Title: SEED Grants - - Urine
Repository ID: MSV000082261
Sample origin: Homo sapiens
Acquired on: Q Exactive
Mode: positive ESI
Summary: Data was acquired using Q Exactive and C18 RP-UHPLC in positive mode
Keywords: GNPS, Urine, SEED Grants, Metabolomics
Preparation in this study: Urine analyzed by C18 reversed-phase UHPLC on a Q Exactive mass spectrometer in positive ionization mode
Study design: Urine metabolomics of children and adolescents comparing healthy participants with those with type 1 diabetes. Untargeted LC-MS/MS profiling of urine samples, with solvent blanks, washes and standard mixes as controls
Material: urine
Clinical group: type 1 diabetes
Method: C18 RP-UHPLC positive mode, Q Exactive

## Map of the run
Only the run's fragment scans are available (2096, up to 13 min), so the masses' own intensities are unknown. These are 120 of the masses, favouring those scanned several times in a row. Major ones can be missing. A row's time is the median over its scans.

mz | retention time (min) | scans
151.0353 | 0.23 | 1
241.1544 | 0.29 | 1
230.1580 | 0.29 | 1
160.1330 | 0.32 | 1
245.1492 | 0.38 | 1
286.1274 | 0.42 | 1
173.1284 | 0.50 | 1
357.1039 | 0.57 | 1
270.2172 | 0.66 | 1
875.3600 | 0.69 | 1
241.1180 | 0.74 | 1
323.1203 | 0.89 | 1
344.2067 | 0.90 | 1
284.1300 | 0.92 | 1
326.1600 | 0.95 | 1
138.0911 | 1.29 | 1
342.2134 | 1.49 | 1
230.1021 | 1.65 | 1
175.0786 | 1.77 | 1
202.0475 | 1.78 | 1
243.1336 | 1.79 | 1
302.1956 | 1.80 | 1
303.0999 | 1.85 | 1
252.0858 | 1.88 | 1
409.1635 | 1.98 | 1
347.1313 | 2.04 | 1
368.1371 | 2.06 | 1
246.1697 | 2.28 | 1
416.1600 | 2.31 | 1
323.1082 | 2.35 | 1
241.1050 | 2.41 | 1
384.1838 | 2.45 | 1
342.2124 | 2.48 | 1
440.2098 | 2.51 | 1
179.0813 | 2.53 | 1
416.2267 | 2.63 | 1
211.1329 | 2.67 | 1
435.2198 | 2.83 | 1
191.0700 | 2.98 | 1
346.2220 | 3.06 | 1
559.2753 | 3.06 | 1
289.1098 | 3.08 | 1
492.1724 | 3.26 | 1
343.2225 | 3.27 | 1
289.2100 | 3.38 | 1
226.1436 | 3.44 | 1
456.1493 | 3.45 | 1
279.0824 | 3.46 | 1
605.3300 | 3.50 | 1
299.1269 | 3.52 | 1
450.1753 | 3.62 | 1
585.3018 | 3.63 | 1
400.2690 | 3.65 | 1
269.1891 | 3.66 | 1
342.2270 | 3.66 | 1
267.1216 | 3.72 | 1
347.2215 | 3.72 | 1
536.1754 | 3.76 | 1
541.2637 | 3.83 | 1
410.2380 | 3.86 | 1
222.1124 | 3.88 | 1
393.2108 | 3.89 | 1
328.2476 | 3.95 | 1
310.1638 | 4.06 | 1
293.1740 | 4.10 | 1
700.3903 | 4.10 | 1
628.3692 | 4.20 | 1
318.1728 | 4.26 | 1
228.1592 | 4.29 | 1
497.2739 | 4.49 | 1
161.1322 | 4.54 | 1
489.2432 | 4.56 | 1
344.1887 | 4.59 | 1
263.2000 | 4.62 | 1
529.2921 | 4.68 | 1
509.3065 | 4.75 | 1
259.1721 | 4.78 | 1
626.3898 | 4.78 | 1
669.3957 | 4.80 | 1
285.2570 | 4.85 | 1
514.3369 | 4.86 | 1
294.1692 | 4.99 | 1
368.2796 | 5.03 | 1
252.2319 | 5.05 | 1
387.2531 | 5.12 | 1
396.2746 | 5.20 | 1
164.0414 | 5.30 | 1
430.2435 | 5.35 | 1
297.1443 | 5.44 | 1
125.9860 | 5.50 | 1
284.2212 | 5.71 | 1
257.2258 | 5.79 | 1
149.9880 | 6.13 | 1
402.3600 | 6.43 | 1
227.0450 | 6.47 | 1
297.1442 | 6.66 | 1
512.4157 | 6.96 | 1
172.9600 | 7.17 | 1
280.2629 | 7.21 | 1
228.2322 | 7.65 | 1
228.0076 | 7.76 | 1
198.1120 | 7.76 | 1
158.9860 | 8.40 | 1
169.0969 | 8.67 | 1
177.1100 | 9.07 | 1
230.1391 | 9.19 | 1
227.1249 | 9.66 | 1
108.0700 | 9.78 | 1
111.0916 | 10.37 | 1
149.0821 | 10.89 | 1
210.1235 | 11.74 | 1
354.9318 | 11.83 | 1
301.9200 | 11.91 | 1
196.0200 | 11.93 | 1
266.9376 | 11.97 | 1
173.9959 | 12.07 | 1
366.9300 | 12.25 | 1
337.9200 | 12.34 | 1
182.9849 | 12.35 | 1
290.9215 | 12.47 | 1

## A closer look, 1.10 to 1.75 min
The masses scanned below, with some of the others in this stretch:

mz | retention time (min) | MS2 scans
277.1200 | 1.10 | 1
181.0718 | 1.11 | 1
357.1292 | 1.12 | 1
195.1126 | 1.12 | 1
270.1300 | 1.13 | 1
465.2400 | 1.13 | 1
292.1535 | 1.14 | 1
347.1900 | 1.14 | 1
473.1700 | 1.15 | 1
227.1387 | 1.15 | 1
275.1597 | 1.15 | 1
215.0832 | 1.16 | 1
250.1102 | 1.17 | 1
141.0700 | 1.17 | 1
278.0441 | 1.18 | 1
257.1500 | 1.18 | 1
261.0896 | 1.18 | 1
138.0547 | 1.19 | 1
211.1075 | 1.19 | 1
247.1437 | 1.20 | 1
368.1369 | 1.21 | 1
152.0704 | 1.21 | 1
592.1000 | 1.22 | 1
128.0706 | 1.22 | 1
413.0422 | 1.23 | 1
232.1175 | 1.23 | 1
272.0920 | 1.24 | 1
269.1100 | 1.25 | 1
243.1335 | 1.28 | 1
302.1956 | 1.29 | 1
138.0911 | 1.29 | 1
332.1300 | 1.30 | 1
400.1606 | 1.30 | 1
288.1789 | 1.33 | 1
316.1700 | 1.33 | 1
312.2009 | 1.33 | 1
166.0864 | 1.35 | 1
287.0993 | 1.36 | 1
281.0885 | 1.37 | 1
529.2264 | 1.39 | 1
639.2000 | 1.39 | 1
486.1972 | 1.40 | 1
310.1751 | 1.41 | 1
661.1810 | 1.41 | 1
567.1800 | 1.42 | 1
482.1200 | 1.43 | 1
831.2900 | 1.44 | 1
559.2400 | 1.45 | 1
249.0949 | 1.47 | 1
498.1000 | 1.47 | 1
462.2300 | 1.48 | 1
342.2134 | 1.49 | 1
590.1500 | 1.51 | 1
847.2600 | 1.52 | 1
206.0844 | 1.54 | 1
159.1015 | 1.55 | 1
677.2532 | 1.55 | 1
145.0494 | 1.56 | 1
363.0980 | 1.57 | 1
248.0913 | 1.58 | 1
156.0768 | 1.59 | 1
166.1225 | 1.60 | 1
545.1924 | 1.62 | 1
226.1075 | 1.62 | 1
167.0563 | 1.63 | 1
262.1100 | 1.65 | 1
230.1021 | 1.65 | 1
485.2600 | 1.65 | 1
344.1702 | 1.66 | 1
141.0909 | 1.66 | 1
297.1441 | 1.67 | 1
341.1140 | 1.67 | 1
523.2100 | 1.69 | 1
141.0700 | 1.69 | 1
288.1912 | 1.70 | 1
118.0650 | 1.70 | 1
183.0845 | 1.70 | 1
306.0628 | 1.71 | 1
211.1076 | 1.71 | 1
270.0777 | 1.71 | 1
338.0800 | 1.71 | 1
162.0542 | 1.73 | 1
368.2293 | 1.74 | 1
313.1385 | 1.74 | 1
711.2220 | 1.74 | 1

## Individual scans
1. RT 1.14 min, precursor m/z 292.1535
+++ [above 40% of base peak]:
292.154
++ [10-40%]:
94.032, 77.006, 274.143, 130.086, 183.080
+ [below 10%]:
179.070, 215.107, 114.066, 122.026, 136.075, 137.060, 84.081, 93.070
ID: Mass differences fit H2O to 274.143. By mass alone: 130.086 C6H12NO2+, 93.070 C7H9+, 84.081 C5H10N+.

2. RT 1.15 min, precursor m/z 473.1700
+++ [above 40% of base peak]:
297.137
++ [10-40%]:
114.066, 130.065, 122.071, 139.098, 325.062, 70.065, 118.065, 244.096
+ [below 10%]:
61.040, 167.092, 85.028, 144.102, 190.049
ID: Mass differences fit C6H8O6 to 297.137. By mass alone: 139.098 C6H11N4+, 130.065 C9H8N+, 122.071 C6H8N3+, 114.066 C4H8N3O+, 70.065 C4H8N+. Ranked ion formulas (unconfirmed): C19H29N4O8S+ 0.10.

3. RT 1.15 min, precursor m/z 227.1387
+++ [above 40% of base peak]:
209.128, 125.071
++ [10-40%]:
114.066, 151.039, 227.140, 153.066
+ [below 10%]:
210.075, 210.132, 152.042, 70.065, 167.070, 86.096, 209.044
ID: Peaks explained: 209.128 C11H17N2O2+, 125.071 C6H9N2O+. C11H19N2O3+; most likely C11H18N2O3 as [M+H]+. No structure assigned. (p = 0.92).
Possible structures for C11H18N2O3 [M+H]+ (probability): 0.07 cyclo(2-Hydroxy-Pro-Leu), CC(C)CC1NC(=O)C2(O)CCCN2C1=O; 0.06 Cyclo-(L-Pro-4-OH-Leu), CC(C)(O)CC1NC(=O)C2CCCN2C1=O; 0.87 something else

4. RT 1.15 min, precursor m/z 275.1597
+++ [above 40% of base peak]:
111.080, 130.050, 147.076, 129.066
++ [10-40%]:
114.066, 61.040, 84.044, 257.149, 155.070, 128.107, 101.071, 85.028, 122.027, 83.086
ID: C12H23N2O5+; most likely C12H22N2O5 as [M+H]+. No structure assigned. (p = 0.98). Class: Carboxylic acids and derivatives.
Possible structures for C12H22N2O5 [M+H]+ (probability): 0.06 N(2)-(3-hydroxy-3-methylhexanoyl)-glutamine, CCCC(C)(O)CC(=O)NC(CCC(N)=O)C(=O)O; 0.04 5-amino-2-(3-hydroxyheptanoylamino)-5-oxopentanoic acid, CCCCC(O)CC(=O)NC(CCC(N)=O)C(=O)O (in silico); 0.90 something else

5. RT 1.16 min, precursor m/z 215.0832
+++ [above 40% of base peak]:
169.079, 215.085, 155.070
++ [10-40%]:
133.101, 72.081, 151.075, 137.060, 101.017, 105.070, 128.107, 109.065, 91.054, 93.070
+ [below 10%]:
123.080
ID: By mass alone: 133.101 C10H13+, 128.107 C7H14NO+, 109.065 C7H9O+, 105.070 C8H9+, 72.081 C4H10N+.

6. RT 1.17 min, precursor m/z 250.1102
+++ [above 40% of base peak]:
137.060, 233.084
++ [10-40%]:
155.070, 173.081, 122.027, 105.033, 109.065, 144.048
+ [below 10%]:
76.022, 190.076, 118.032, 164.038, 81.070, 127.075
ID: Assigned product ions: 233.084 C10H17O4S+, 155.070 C8H11O3+, 137.060 C8H9O2+. Best ion formula, uncertain: C10H20NO4S+. (p = 0.81)

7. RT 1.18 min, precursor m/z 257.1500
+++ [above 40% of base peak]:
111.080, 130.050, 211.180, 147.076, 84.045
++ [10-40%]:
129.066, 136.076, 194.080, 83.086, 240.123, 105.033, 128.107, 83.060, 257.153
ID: Comes out with scan 4, and together they fit one molecule, C12H22N2O5, as [M+H]+ there and [M+H-H2O]+ here. So this ion is probably C12H21N2O4+.

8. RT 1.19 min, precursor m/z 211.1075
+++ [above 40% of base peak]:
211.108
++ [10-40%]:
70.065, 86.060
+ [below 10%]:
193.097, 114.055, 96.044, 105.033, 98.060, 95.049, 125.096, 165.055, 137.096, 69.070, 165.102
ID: Ion formula C10H15N2O3+; adduct and structure open. (p = 1.00)

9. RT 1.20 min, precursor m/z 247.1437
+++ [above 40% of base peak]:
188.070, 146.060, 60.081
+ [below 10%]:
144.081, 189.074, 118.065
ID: C14H18N2O2, seen as [M+H]+. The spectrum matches Hypaphorine, C[N+](C)(C)C(Cc1c[nH]c2ccccc12)C(=O)[O-] (MSI level 2).

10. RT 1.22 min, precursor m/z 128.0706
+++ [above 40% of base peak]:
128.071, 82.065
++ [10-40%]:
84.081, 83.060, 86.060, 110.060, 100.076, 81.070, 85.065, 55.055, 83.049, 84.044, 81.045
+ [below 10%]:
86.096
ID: Ion formula C6H10NO2+; adduct and structure open. (p = 1.00).
Possible structures for C6H11NO3 [M+H-H2O]+ (probability): 0.14 Allysine, NC(CCCC=O)C(=O)O; 0.86 something else

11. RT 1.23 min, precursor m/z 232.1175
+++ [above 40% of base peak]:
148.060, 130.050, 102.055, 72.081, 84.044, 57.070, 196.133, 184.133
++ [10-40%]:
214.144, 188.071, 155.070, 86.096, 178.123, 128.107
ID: C10H18NO5+; most likely C10H17NO5 as [M+H]+. No structure assigned. (p = 0.99).
Possible structures for C10H17NO5 [M+H]+ (probability): 0.26 CC(C)CC(=O)NC(CCC(=O)O)C(=O)O; 0.09 Glu-C5:0, CCCCC(=O)NC(CCC(=O)O)C(=O)O (in silico); 0.04 2-(2-methylbutanoylamino)pentanedioic acid, CCC(C)C(=O)NC(CCC(=O)O)C(=O)O; 0.61 something else

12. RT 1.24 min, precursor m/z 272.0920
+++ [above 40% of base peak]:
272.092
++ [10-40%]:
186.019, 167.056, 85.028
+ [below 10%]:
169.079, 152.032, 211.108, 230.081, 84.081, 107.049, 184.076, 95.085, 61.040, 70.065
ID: C10H19NNaO4S+; most likely C10H19NO4S as [M+Na]+. No structure assigned. (p = 0.94).
Possible structures for C10H19NO4S [M+Na]+ (probability): 0.29 N-acetylfelinine*, CC(=O)NC(CSC(C)(C)CCO)C(=O)O; 0.71 something else

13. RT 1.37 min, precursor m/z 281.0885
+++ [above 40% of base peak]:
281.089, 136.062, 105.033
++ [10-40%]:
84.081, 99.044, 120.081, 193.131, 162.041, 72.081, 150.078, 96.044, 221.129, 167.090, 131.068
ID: By mass alone: 136.062 C5H6N5+, 120.081 C8H10N+, 99.044 C5H7O2+, 84.081 C5H10N+, 72.081 C4H10N+.

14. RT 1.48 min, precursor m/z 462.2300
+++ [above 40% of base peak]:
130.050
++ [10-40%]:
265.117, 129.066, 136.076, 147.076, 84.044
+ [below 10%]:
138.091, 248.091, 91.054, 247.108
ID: By mass alone: 147.076 C5H11N2O3+, 136.076 C8H10NO+, 130.050 C5H8NO3+, 129.066 C5H9N2O2+, 84.044 C4H6NO+.

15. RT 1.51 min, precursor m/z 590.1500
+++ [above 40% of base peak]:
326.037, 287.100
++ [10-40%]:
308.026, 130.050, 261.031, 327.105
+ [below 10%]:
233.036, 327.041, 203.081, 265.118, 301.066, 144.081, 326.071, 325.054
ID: By mass alone: 144.081 C10H10N+, 130.050 C5H8NO3+.

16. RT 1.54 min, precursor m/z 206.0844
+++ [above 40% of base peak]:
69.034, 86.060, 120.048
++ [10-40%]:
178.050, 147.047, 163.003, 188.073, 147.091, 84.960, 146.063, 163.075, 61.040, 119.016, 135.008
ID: Mass differences fit C2H4O2 to 146.063. C8H16NO3S+; most likely C8H15NO3S as [M+H]+. No structure assigned. (p = 0.79)

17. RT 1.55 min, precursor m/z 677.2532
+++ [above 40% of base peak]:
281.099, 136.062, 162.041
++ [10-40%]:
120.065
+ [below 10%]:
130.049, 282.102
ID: By mass alone: 162.041 C6H4N5O+, 136.062 C5H6N5+, 130.049 C5H8NO3+, 120.065 C4H10NO3+.

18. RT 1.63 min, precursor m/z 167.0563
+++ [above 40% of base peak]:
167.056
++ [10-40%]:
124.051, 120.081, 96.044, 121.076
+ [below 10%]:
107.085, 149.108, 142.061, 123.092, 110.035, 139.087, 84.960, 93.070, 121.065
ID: Mass differences fit HNCO to 124.051. C6H7N4O2+; most likely C6H6N4O2 as [M+H]+. No structure assigned.

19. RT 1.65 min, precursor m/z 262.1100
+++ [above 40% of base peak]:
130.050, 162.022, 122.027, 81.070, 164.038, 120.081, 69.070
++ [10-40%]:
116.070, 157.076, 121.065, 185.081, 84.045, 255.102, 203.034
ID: Best ion formula, uncertain: C11H20NO4S+. A better scan would help confirm this. (p = 0.75)

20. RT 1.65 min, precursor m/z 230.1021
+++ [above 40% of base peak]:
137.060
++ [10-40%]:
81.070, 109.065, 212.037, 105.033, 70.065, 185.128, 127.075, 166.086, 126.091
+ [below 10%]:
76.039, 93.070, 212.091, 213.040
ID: Mass differences fit CH2O2 + H2O to 166.086. Tentatively the lipid FA 8:2;O2 amide of glycine (C10H15NO5, [M+H]+). (p = 0.70)

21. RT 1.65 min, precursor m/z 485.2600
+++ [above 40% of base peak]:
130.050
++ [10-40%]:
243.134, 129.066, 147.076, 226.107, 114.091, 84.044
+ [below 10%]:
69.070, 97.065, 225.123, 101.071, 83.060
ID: Best ion formula, uncertain: C22H37N4O8+. (p = 0.83) Class: Carboxylic acids and derivatives.

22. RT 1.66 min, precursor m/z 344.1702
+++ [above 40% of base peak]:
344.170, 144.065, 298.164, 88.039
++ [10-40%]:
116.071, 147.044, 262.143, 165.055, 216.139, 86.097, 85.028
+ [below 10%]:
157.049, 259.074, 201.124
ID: C16H26NO7+; most likely C16H25NO7 as [M+H]+. No structure assigned. (p = 0.89)

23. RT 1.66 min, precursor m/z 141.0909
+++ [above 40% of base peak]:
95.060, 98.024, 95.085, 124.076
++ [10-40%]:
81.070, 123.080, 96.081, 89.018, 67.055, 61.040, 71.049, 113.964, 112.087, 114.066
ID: Mass differences fit H2O to 123.080, CH2O2 to 95.085, C2H4O2 to 81.070. C8H13O2+; most likely C8H12O2 as [M+H]+. No structure assigned.

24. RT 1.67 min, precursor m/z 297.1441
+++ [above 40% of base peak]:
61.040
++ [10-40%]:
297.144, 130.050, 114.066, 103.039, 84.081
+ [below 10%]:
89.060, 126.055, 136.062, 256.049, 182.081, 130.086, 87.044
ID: Best ion formula, uncertain: C14H21N2O5+. The call may need more than this one scan. (p = 0.67)

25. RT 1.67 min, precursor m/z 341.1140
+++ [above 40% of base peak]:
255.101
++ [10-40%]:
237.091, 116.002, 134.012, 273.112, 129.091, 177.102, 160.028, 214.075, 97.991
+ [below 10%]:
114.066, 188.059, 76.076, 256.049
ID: Reads as metal adduct ion. (p = 0.54)

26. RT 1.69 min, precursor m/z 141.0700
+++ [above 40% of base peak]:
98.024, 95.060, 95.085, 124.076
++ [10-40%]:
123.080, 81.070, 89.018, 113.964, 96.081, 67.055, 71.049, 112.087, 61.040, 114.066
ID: Unknown.

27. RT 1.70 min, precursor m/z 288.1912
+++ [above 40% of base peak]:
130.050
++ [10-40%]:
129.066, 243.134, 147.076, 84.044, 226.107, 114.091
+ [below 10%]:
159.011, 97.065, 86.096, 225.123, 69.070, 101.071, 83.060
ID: Mass differences fit C2H7N to 243.134. Assigned product ions: 243.134 C11H19N2O4+, 147.076 C5H11N2O3+, 130.050 C5H8NO3+, 129.066 C5H9N2O2+, 114.091 C6H12NO+, 84.044 C4H6NO+. Probably FA 8:1 amide of glutamine, C13H22N2O4, as [M+NH4]+. (p = 0.80)

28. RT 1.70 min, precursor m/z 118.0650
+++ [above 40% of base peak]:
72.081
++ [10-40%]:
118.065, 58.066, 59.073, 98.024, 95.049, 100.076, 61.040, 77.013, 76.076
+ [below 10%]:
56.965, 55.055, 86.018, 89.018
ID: Best ion formula, uncertain: C8H8N+.

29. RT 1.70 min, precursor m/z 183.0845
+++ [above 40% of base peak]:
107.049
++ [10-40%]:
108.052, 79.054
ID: Best ion formula, uncertain: C10H15OS+. (p = 0.58)

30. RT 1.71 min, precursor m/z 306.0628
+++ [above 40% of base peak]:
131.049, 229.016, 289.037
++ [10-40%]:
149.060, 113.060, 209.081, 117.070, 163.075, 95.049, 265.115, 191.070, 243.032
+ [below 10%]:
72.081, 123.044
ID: Mass differences fit NH3 to 289.037. Best ion formula, uncertain: C11H16NO7S+. (p = 0.70).
Possible structures for C11H12O7S [M+NH4]+ (probability): 0.16 O=C1CCC(Cc2ccc(O)c(OS(=O)(=O)O)c2)O1; 0.04 O=C1CCC(Cc2ccc(OS(=O)(=O)O)c(O)c2)O1; 0.80 something else

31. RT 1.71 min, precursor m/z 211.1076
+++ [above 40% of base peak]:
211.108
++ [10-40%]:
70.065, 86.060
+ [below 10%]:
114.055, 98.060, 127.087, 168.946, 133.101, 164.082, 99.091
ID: [M+H]+ of C10H14N2O3; a weak lead is Cyclic-Pro-hyp, O=C1C2CC(O)CN2C(=O)C2CCCN12 or something close to it. (p = 0.58) Class: Carboxylic acids and derivatives.

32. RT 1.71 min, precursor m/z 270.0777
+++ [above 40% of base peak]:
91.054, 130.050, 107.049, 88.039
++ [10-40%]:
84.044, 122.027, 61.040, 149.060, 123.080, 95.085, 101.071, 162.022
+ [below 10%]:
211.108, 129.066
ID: C12H16NO4S+; most likely C12H15NO4S as [M+H]+. No structure assigned. (p = 0.73).
Possible structures for C12H15NO4S [M+H]+ (probability): 0.34 2-acetamido-3-benzylsulfinylpropanoic acid, CC(=O)NC(C[S+]([O-])Cc1ccccc1)C(=O)O; 0.66 something else

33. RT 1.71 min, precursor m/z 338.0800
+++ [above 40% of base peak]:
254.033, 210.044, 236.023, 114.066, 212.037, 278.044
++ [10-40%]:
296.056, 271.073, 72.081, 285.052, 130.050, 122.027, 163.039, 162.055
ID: By mass alone: 130.050 C5H8NO3+, 114.066 C4H8N3O+, 72.081 C4H10N+.

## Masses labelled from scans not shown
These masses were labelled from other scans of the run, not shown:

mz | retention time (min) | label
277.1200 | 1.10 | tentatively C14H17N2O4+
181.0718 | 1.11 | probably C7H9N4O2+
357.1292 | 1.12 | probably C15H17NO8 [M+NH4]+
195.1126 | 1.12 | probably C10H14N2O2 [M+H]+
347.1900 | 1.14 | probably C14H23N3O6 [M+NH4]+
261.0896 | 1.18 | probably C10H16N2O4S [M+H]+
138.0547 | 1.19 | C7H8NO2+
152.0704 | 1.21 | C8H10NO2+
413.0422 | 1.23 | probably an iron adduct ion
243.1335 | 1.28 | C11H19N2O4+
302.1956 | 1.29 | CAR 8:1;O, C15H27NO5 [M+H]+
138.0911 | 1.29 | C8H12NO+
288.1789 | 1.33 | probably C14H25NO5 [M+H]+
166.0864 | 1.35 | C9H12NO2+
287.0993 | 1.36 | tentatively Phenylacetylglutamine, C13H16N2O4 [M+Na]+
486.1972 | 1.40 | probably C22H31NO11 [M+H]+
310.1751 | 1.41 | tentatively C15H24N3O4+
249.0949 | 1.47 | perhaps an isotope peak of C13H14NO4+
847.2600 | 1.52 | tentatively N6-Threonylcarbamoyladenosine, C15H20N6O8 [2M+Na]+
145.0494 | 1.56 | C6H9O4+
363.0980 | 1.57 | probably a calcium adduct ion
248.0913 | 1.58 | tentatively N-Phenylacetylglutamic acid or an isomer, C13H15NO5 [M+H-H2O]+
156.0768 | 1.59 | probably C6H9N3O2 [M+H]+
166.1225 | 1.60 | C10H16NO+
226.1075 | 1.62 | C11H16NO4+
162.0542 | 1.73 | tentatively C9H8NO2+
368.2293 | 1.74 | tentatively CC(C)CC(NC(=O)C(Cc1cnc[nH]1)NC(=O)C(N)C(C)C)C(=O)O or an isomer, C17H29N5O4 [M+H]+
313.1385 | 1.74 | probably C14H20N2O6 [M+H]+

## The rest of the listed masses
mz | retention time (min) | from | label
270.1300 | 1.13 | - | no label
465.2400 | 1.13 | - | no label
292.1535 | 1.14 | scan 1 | no label
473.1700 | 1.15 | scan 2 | no label
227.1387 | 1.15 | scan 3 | probably C11H18N2O3 [M+H]+
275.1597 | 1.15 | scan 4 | probably C12H22N2O5 [M+H]+
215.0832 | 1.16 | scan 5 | no label
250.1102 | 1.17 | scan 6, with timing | probably [M+H]+ of the molecule that gives 272.0920 (C10H19NO4S)
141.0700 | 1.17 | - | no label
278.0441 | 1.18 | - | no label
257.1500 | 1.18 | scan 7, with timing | probably [M+H-H2O]+ of the molecule that gives 275.1597 (C12H22N2O5)
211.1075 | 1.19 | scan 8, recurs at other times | C10H15N2O3+ (perhaps background, or a peak's tail)
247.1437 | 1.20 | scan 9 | putatively Hypaphorine, C14H18N2O2 [M+H]+
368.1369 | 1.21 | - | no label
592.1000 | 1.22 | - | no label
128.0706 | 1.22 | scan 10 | C6H10NO2+
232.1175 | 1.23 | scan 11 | probably C10H17NO5 [M+H]+
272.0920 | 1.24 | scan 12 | probably C10H19NO4S [M+Na]+
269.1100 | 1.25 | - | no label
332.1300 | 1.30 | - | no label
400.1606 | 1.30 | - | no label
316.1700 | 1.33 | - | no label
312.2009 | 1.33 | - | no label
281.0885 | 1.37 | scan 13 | no label
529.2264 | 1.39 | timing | probably [2M+H]+ of the molecule that gives 287.0993 (tentatively Phenylacetylglutamine)
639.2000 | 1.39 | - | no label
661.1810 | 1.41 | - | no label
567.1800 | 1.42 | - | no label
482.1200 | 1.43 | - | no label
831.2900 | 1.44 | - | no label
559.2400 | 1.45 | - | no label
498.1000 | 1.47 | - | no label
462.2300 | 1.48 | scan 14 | no label
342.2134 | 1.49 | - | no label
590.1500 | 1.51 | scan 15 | no label
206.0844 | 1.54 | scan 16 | probably C8H15NO3S [M+H]+
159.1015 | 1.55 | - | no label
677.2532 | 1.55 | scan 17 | no label
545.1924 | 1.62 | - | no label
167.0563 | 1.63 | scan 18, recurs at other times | probably C6H6N4O2 [M+H]+ (perhaps background, or a peak's tail)
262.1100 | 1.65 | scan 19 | tentatively C11H20NO4S+
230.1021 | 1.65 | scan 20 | tentatively FA 8:2;O2 amide of glycine, C10H15NO5 [M+H]+
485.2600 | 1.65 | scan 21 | tentatively C22H37N4O8+
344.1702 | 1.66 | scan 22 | probably C16H25NO7 [M+H]+
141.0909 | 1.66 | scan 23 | probably C8H12O2 [M+H]+
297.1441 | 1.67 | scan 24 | tentatively C14H21N2O5+
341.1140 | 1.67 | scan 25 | probably a metal adduct ion
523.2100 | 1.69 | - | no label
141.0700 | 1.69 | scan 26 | no label
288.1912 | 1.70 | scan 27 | likely FA 8:1 amide of glutamine, C13H22N2O4 [M+NH4]+
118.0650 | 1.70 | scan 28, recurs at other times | tentatively C8H8N+ (perhaps background, or a peak's tail)
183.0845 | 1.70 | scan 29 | tentatively C10H15OS+
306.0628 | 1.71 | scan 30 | tentatively C11H16NO7S+
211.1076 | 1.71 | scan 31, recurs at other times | tentatively Cyclic-Pro-hyp or an isomer, C10H14N2O3 [M+H]+ (perhaps background, or a peak's tail)
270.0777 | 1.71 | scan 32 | probably C12H15NO4S [M+H]+
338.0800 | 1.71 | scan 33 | no label
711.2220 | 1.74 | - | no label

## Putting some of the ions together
- At 1.15 min, 2 masses probably come from one molecule, C12H22N2O5: 275.1597 [M+H]+ and 257.1500 [M+H-H2O]+.
- At 1.24 min, 2 masses probably come from one molecule, C10H19NO4S: 272.0920 [M+Na]+ and 250.1102 [M+H]+.
- At 1.36 min, 2 masses probably come from one molecule, tentatively Phenylacetylglutamine (C13H16N2O4): 287.0993 [M+Na]+ and 529.2264 [2M+H]+.